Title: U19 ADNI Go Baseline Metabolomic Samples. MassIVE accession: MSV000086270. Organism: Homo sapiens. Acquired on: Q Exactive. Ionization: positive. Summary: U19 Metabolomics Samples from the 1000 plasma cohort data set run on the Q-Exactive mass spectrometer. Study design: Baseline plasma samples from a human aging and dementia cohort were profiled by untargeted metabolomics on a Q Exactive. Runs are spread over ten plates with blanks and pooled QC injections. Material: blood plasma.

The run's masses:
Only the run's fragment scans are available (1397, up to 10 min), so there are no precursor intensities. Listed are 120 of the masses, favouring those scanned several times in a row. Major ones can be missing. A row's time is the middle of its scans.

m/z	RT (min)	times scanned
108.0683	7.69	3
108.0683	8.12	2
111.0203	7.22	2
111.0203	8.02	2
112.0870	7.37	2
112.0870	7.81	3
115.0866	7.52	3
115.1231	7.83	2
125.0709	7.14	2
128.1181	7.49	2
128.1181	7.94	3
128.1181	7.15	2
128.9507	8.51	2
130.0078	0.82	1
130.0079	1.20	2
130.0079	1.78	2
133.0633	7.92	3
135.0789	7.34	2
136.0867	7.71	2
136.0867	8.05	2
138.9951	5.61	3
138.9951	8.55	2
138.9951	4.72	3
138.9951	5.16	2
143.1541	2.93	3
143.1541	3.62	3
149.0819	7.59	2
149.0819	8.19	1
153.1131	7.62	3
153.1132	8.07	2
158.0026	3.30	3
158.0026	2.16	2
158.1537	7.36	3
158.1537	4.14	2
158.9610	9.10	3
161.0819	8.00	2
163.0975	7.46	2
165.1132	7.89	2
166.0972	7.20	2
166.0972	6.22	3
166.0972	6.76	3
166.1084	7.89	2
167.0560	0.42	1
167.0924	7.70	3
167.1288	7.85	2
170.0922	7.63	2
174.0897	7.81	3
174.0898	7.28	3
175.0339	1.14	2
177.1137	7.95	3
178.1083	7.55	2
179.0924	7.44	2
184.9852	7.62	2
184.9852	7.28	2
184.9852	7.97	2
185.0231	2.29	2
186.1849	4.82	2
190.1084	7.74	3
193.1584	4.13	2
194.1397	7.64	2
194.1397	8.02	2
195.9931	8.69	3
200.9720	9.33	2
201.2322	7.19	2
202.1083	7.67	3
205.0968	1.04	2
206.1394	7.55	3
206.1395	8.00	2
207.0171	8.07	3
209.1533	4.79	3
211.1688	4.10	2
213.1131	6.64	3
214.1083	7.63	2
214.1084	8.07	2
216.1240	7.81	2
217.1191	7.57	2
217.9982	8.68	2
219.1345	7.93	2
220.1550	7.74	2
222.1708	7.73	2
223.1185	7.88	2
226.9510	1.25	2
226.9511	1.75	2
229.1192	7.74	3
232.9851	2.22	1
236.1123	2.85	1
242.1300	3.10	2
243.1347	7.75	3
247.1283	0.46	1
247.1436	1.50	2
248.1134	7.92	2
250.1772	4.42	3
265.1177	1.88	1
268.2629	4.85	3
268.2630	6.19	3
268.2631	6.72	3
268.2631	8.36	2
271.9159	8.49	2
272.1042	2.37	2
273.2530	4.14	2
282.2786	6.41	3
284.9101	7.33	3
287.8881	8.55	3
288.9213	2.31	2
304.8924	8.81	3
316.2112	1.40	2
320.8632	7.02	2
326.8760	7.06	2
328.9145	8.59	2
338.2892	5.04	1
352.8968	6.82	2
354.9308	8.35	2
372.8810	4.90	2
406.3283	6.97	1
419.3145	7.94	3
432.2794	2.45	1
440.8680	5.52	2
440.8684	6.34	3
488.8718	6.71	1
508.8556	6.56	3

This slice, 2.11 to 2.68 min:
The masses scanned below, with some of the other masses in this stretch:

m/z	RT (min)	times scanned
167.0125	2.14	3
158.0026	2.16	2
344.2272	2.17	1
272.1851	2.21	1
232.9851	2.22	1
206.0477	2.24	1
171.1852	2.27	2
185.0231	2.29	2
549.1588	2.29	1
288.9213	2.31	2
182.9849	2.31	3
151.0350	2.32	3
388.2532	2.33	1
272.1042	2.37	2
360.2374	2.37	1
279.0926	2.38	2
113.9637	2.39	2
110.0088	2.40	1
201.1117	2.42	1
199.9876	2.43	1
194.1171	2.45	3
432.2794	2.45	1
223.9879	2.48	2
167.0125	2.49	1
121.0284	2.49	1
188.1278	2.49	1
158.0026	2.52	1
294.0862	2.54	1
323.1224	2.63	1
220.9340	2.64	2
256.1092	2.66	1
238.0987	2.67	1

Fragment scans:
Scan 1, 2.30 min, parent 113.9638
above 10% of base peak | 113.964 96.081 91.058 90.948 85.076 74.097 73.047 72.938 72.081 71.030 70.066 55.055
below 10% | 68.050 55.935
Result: Probably not a sample metabolite as such: iron adduct ion, FeC2H4NO+. This scan alone may not settle the call. Estimated probability 0.95.

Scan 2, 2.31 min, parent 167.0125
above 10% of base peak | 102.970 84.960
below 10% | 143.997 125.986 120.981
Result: Likely inorganic or metal-containing ion. Estimated probability 0.80.

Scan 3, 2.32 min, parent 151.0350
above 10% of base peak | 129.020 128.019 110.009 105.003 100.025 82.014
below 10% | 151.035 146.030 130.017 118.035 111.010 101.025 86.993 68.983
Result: Probably not a sample metabolite as such: magnesium adduct ion, MgC5H7N2O2+. Estimated probability 0.79.

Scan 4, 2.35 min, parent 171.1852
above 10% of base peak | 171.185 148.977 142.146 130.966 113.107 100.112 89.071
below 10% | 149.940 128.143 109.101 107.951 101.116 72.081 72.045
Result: Likely formula C10H22N2 ([M+H]+, ion C10H23N2+). Estimated probability 0.88.
Peaks: 171.185 precursor | 128.143 C8H18N+ | 113.107 C6H13N2+ | 100.112 C6H14N+ | 72.081 C4H10N+
Possible structures for C10H22N2 [M+H]+ (probability): N,N,N',N'-tetraethylethene-1,2-diamine, CCN(C=CN(CC)CC)CC 17% | something else 83%

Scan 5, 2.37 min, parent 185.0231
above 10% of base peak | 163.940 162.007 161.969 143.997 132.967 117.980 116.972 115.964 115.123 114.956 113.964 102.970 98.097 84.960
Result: Likely inorganic or metal-containing ion. Estimated probability 0.80.

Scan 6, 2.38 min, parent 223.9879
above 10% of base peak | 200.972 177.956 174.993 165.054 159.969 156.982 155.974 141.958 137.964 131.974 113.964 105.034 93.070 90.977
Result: Likely inorganic or metal-containing ion. Estimated probability 0.80.

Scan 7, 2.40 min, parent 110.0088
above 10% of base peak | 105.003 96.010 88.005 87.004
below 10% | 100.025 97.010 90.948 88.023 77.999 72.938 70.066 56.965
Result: Probably not a sample metabolite as such: magnesium adduct ion, MgC3H4NO2+. Estimated probability 0.94.

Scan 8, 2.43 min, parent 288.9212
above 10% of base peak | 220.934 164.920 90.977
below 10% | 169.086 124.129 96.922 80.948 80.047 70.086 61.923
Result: Likely inorganic or metal-containing ion. This scan alone may not settle the call. Estimated probability 0.78.

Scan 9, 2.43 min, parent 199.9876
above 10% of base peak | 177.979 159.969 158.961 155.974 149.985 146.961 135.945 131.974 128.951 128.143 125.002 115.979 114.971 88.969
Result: Likely inorganic or metal-containing ion. Estimated probability 0.80.

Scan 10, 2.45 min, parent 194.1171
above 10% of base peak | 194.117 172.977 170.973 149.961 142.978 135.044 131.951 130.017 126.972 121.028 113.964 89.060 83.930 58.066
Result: Composition C11H16NO2+; not identified further. This scan alone may not settle the call.

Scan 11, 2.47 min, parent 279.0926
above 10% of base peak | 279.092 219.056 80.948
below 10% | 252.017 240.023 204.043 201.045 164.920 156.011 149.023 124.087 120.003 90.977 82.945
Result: Ion formula probably C18H16OP+. This scan alone may not settle the call.

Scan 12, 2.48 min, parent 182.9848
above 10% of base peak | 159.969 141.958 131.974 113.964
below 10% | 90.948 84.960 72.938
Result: Likely inorganic or metal-containing ion. Estimated probability 0.80.

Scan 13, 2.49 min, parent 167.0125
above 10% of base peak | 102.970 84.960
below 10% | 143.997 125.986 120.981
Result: Likely inorganic or metal-containing ion. Estimated probability 0.80.

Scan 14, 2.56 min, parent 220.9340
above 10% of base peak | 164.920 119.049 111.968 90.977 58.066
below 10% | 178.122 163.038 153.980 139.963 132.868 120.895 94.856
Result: Likely inorganic or metal-containing ion. Estimated probability 0.80.

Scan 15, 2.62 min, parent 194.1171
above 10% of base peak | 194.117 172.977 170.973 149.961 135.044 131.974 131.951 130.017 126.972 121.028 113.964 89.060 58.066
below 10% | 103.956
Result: Composition C11H16NO2+; not identified further. This scan alone may not settle the call.

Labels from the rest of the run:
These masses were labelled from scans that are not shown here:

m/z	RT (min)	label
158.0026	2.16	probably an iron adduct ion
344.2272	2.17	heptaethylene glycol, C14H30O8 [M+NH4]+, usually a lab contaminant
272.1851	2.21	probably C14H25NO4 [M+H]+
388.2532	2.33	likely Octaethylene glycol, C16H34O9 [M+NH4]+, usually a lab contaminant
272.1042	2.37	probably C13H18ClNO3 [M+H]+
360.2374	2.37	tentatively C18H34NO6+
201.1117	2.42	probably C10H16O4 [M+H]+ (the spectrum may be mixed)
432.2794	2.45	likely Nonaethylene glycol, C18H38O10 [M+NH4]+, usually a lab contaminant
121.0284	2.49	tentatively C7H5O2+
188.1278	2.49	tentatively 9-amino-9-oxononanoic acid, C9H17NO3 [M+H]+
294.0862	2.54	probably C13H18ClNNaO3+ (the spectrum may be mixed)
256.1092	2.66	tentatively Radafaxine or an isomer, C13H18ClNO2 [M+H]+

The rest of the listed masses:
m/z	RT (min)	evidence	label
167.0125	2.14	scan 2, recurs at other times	probably an inorganic or metal-containing ion (perhaps background, or a peak's tail)
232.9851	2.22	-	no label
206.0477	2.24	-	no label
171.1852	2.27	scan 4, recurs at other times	probably C10H22N2 [M+H]+ (perhaps background, or a peak's tail)
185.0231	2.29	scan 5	probably an inorganic or metal-containing ion
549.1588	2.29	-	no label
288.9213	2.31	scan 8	probably an inorganic or metal-containing ion
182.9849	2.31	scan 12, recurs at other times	probably an inorganic or metal-containing ion (perhaps background, or a peak's tail)
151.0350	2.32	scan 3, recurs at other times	probably a magnesium adduct ion (perhaps background, or a peak's tail)
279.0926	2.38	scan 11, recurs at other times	tentatively C18H16OP+ (perhaps background, or a peak's tail)
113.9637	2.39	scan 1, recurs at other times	probably an iron adduct ion (perhaps background, or a peak's tail)
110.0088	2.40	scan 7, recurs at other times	probably a magnesium adduct ion (perhaps background, or a peak's tail)
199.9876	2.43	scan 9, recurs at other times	probably an inorganic or metal-containing ion (perhaps background, or a peak's tail)
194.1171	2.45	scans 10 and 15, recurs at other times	probably C11H16NO2+ (perhaps background, or a peak's tail)
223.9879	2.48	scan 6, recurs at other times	probably an inorganic or metal-containing ion (perhaps background, or a peak's tail)
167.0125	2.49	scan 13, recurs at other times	probably an inorganic or metal-containing ion (perhaps background, or a peak's tail)
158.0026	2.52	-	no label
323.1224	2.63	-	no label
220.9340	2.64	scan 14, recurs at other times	probably an inorganic or metal-containing ion (perhaps background, or a peak's tail)
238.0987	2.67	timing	probably [M+H-H2O]+ of the molecule that gives 256.1092 (tentatively Radafaxine or an isomer)

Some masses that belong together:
- At 2.66 min, 2 masses probably come from one molecule, tentatively Radafaxine or an isomer (C13H18ClNO2): 256.1092 [M+H]+ and 238.0987 [M+H-H2O]+.